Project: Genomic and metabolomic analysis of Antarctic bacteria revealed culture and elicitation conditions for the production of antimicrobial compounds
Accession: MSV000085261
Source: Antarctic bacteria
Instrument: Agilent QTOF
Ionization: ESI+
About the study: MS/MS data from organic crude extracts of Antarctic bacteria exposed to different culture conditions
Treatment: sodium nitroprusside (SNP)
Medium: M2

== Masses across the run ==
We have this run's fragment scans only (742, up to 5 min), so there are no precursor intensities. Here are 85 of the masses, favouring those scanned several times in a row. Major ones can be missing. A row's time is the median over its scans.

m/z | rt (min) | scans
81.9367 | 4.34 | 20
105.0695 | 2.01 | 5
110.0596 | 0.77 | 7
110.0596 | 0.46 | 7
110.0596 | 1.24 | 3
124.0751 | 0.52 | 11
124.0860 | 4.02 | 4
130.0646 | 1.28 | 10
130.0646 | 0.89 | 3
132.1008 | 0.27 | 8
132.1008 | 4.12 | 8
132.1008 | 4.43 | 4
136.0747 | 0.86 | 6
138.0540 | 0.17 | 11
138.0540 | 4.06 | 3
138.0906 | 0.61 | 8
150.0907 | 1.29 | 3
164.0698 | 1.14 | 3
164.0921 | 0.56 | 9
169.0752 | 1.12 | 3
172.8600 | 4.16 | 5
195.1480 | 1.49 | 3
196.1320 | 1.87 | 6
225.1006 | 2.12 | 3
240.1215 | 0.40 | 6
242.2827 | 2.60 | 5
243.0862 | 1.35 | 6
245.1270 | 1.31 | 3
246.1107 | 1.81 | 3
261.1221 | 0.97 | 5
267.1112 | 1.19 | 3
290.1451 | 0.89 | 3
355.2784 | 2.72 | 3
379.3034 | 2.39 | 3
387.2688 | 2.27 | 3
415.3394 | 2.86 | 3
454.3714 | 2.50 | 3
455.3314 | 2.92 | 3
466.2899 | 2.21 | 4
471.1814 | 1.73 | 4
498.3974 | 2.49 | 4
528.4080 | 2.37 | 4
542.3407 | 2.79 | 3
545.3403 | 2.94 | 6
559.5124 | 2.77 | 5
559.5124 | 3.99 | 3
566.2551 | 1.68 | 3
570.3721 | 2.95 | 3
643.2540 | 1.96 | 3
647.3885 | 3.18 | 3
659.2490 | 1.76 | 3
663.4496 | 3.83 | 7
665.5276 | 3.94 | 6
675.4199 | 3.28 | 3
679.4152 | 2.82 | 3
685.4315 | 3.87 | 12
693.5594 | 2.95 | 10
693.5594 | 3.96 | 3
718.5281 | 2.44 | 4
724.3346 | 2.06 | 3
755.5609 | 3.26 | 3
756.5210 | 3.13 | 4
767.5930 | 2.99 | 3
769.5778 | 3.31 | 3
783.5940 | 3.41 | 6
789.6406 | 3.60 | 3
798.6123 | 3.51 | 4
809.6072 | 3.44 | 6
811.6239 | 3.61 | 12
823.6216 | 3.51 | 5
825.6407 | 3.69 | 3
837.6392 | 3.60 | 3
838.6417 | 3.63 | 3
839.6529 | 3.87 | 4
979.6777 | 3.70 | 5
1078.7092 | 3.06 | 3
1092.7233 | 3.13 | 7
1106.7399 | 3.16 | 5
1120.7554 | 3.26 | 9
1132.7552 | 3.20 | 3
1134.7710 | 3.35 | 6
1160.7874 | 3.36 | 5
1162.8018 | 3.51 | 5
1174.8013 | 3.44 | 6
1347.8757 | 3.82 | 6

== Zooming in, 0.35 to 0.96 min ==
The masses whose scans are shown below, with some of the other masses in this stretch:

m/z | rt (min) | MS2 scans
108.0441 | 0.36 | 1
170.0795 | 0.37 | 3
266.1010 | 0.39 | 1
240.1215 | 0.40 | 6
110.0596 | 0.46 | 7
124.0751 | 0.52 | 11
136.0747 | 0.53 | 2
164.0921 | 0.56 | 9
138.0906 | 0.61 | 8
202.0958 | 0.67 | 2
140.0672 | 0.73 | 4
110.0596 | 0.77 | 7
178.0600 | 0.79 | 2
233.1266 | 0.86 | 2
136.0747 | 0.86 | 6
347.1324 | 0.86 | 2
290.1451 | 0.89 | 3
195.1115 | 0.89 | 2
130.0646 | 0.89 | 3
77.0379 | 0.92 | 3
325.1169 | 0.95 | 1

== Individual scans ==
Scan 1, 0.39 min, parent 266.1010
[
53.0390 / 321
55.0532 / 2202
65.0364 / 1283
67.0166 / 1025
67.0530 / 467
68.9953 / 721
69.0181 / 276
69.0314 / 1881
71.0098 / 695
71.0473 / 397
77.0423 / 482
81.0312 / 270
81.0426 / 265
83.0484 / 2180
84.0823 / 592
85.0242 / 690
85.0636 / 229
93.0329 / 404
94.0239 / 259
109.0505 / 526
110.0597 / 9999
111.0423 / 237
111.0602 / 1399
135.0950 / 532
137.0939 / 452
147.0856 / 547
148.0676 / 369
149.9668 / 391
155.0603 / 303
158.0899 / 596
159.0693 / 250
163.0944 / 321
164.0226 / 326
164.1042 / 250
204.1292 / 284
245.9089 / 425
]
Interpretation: Ion formula C13H16NO5+; adduct and structure open.
Peak formulas, by exact mass: m/z 55.0532 C4H7+; m/z 67.0166 C4H3O+ loss of C9H13NO4; m/z 67.0530 C5H7+ loss of C8H9NO5; m/z 68.9953 C3HO2+ loss of C10H15NO3; m/z 83.0484 C5H7O+ loss of C8H9NO4; m/z 93.0329 C6H5O+ loss of C7H11NO4; m/z 109.0505 C3H9O4+ loss of C10H7NO; m/z 110.0597 C6H8NO+ loss of C7H8O4

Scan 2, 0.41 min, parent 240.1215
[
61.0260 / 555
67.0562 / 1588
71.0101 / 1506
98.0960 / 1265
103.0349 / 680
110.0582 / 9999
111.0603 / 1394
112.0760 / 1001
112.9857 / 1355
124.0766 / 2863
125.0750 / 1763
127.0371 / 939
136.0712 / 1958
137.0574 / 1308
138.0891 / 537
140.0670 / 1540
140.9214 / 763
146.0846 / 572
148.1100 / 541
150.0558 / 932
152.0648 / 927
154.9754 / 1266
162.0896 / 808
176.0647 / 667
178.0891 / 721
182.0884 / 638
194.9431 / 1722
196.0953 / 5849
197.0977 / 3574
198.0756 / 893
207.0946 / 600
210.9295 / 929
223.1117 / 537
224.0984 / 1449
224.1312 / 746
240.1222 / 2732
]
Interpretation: Small ions: 124.0766 C7H10NO+, 98.0960 C6H12N+.

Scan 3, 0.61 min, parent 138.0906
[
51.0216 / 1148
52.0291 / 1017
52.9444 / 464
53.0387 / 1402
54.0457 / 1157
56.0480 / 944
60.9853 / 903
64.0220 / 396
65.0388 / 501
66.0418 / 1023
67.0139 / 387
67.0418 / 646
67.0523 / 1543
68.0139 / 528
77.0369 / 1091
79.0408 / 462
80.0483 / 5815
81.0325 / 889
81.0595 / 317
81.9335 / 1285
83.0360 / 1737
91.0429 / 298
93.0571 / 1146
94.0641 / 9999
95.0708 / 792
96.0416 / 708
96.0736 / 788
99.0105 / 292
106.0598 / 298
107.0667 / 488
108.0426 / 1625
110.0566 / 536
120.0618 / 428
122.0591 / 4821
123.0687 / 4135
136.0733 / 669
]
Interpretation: Ion C8H12NO+, likely [M+H]+ of C8H11NO; structure open.
Peak formulas, by exact mass: m/z 51.0216 C4H3+ loss of C4H9NO; m/z 53.0387 C4H5+ loss of C4H7NO; m/z 56.0480 C3H6N+ loss of C5H6O; m/z 65.0388 C5H5+ loss of C3H7NO; m/z 68.0139 C3H2NO+ loss of C5H10; m/z 77.0369 C6H5+ loss of C2H7NO; m/z 80.0483 C5H6N+ loss of C3H6O; m/z 81.0325 C5H5O+ loss of C3H7N; m/z 94.0641 C6H8N+ loss of C2H4O; m/z 108.0426 C6H6NO+ loss of C2H6; m/z 122.0591 C7H8NO+ loss of CH4

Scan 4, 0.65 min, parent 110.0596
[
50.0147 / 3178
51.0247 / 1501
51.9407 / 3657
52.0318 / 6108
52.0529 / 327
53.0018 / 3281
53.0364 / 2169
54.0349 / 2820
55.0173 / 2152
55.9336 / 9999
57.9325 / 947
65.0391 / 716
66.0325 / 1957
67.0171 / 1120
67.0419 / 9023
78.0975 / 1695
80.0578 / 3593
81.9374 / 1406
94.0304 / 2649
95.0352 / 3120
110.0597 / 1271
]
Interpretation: Ion C6H8NO+, likely [M+H]+ of C6H7NO; structure open.
Peak formulas, by exact mass: m/z 53.0018 C3HO+ loss of C3H7N; m/z 54.0349 C3H4N+ loss of C3H4O; m/z 55.0173 C3H3O+ loss of C3H5N; m/z 65.0391 C5H5+ loss of CH3NO; m/z 66.0325 C4H4N+ loss of C2H4O; m/z 67.0171 C4H3O+ loss of C2H5N; m/z 110.0597 precursor

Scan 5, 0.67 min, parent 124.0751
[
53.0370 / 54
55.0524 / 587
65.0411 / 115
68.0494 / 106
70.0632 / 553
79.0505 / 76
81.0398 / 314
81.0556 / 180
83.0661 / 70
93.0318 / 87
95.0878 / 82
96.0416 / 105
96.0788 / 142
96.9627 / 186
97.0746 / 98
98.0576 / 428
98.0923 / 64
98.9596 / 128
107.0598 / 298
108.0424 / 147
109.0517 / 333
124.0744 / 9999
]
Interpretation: Ion C7H10NO+, likely [M+H]+ of C7H9NO; structure open.

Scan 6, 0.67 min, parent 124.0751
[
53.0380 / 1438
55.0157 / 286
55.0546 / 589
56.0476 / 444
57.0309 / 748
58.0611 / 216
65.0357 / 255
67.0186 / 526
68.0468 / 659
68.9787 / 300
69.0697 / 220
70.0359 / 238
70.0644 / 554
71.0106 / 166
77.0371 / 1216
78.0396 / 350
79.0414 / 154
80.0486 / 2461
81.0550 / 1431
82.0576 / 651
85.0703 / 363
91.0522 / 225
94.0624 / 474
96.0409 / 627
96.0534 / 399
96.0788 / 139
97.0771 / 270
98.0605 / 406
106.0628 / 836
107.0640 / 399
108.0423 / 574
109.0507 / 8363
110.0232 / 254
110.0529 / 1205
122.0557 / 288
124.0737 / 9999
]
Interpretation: Tentative formulas, best first: C7H10NO+ 0.87. The first would be C7H9NO as [M+H]+. Under C7H10NO+: assigned ions: 98.0605 C5H8NO+, 80.0486 C5H6N+, 77.0371 C6H5+, 70.0644 C4H8N+, 67.0186 C4H3O+, 55.0546 C4H7+, 53.0380 C4H5+. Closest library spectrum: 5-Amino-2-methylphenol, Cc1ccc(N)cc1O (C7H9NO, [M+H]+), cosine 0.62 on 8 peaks; too weak to name it.

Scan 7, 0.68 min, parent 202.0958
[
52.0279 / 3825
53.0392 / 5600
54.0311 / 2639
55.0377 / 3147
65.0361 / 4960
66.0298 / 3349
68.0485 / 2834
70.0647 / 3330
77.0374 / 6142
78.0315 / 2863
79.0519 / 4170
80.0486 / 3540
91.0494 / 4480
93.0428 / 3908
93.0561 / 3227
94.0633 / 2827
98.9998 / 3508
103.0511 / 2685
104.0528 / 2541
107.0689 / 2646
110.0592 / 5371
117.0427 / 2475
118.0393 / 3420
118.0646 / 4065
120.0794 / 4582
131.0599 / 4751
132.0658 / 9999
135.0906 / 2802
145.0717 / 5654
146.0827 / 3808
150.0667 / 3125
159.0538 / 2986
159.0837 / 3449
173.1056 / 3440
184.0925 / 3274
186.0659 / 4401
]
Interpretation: Best ion formula, uncertain: C11H12N3O+. Much of the strong signal is not assigned to this ion.

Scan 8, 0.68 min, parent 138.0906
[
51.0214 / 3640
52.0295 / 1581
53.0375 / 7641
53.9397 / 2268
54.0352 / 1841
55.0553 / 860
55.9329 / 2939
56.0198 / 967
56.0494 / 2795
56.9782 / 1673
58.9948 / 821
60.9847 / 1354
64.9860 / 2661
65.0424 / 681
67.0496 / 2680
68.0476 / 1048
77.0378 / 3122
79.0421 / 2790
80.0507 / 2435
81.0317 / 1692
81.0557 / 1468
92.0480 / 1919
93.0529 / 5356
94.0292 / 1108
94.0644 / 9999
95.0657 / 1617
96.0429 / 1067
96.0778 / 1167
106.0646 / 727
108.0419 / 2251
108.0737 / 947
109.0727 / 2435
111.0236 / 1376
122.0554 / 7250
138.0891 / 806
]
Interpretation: Ion C8H12NO+, likely [M+H]+ of C8H11NO; structure open.
Peak formulas, by exact mass: m/z 51.0214 C4H3+ loss of C4H9NO; m/z 53.0375 C4H5+ loss of C4H7NO; m/z 54.0352 C3H4N+ loss of C5H8O; m/z 55.0553 C4H7+ loss of C4H5NO; m/z 56.0494 C3H6N+ loss of C5H6O; m/z 68.0476 C4H6N+ loss of C4H6O; m/z 77.0378 C6H5+ loss of C2H7NO; m/z 80.0507 C5H6N+ loss of C3H6O; m/z 81.0317 C5H5O+ loss of C3H7N; m/z 92.0480 C6H6N+ loss of C2H6O; m/z 94.0292 C5H4NO+ loss of C3H8; m/z 94.0644 C6H8N+ loss of C2H4O; m/z 96.0429 C5H6NO+ loss of C3H6; m/z 106.0646 C7H8N+ loss of CH4O
Candidates for C8H11NO [M+H]+, with the chance of each: 4-Methoxy-2-methylaniline, COc1ccc(N)c(C)c1 0.08; 2-ethyl-1-methylpyridin-4-one, CCc1cc(=O)ccn1C 0.05; none of these 0.87

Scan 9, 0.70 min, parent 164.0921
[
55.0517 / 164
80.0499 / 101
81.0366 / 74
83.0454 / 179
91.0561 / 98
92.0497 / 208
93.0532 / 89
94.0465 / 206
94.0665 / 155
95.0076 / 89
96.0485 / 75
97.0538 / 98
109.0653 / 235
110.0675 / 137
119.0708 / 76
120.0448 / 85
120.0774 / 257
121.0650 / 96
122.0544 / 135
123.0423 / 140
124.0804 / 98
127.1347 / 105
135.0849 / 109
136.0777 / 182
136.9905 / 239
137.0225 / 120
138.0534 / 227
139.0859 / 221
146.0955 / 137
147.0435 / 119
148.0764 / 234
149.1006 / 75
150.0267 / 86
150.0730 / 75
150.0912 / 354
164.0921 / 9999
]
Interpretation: Best ion formula, uncertain: C7H10N5+. This scan alone may not settle the call.

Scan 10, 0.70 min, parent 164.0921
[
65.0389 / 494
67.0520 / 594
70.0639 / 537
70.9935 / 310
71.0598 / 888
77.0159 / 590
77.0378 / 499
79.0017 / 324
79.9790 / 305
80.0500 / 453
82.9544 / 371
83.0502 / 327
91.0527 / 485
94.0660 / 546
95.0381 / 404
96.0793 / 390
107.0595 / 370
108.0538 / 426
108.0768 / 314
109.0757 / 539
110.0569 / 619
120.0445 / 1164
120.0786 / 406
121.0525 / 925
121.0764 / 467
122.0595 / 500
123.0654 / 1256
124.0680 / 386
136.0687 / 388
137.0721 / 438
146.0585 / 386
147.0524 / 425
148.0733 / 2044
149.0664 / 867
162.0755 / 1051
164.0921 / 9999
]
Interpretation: Best ion formula, uncertain: C7H10N5+.

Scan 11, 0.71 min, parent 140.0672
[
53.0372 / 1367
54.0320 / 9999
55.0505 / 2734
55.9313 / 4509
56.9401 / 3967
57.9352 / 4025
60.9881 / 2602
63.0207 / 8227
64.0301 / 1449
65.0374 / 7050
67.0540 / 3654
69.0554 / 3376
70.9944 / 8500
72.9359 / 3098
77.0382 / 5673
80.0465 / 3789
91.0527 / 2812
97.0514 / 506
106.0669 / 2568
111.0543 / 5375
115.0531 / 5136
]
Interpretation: Ion formula C5H11NNaO2+; adduct and structure open. This ion alone may not settle the call. Much of the strong signal is not assigned to this ion.

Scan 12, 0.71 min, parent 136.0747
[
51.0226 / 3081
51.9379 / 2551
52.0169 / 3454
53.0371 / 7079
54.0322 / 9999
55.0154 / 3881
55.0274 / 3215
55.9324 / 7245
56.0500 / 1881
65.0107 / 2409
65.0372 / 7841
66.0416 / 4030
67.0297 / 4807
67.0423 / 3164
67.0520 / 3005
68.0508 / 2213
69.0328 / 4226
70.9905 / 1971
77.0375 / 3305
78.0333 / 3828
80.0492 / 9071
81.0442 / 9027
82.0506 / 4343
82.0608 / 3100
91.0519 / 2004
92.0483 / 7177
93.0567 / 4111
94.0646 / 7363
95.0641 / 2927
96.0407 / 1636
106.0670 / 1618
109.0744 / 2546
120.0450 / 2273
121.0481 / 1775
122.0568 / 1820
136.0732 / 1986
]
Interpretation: Ion formula C8H10NO+; adduct and structure open.
Peak formulas, by exact mass: m/z 51.0226 C4H3+ loss of C4H7NO; m/z 52.0169 C3H2N+ loss of C5H8O; m/z 53.0371 C4H5+ loss of C4H5NO; m/z 54.0322 C3H4N+ loss of C5H6O; m/z 56.0500 C3H6N+ loss of C5H4O; m/z 65.0372 C5H5+ loss of C3H5NO; m/z 68.0508 C4H6N+ loss of C4H4O; m/z 69.0328 C4H5O+ loss of C4H5N; m/z 77.0375 C6H5+ loss of C2H5NO; m/z 78.0333 C5H4N+ loss of C3H6O; m/z 80.0492 C5H6N+ loss of C3H4O; m/z 92.0483 C6H6N+ loss of C2H4O; m/z 94.0646 C6H8N+ loss of C2H2O; m/z 120.0450 C7H6NO+ loss of CH4

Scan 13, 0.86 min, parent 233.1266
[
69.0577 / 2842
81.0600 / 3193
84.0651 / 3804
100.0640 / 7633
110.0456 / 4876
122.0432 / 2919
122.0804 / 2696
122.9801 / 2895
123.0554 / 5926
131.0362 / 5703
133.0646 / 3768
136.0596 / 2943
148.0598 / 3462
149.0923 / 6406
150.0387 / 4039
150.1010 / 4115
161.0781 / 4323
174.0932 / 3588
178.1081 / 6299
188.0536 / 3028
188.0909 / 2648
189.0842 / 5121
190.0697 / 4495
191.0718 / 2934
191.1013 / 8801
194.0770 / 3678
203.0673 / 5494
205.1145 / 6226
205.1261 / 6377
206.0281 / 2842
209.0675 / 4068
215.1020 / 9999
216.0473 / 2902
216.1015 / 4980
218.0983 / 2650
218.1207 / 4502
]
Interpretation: Neutral losses: NH3 to 216.1015.

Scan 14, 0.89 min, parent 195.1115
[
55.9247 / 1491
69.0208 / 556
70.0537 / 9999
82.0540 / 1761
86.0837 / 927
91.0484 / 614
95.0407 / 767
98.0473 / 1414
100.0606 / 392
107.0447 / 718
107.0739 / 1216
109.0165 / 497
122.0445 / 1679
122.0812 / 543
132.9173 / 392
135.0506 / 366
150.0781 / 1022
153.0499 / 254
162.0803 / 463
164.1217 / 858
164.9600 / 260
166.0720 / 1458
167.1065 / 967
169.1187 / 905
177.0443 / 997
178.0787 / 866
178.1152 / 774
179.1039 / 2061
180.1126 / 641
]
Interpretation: Ion C10H15N2O2+, likely [M+H]+ of C10H14N2O2; structure open. This scan alone may not settle the call.
Peak formulas, by exact mass: m/z 91.0484 C2H7N2O2+ loss of C8H8
Candidates for C10H14N2O2 [M+H]+, with the chance of each: O=C1C2CCCN2C(=O)C2CCCN12 0.31; none of these 0.69

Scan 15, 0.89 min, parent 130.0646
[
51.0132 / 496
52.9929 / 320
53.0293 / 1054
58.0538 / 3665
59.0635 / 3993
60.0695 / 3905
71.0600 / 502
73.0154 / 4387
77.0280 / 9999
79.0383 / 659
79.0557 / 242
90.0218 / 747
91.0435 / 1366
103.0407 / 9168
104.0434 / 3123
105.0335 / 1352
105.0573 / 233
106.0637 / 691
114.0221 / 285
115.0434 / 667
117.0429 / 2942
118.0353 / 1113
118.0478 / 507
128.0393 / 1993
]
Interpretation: Ion formula C9H8N+; adduct and structure open. This scan alone may not settle the call.

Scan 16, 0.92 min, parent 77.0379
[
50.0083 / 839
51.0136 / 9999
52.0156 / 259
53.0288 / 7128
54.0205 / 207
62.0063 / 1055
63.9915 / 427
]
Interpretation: Best ion formula, uncertain: C6H5+. This scan alone may not settle the call. Much of the strong signal is not assigned to this ion.

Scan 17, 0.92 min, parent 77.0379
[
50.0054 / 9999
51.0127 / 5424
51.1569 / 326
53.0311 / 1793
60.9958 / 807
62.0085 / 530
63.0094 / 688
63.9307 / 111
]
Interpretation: Best ion formula, uncertain: C6H5+. This scan alone may not settle the call. Much of the strong signal is not assigned to this ion.

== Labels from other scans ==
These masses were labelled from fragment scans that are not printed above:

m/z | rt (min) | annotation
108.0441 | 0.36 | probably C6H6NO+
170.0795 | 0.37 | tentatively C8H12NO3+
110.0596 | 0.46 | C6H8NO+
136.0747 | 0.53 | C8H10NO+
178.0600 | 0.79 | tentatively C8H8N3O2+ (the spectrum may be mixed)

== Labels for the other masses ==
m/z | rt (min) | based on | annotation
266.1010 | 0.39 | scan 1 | C13H16NO5+
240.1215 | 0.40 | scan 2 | unlabelled
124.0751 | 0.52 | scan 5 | probably C7H9NO [M+H]+
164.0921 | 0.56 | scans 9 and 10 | tentatively C7H10N5+
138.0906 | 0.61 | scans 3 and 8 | probably C8H11NO [M+H]+
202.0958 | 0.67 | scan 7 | tentatively C11H12N3O+ (the spectrum may be mixed)
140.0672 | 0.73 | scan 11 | probably C5H11NNaO2+ (the spectrum may be mixed)
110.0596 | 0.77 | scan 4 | probably C6H7NO [M+H]+
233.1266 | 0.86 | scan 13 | unlabelled
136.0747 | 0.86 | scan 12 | C8H10NO+
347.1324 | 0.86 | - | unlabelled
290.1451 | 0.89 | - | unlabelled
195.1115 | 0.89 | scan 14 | probably C10H14N2O2 [M+H]+
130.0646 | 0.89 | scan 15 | probably C9H8N+
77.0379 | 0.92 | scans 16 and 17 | tentatively C6H5+ (the spectrum may be mixed)
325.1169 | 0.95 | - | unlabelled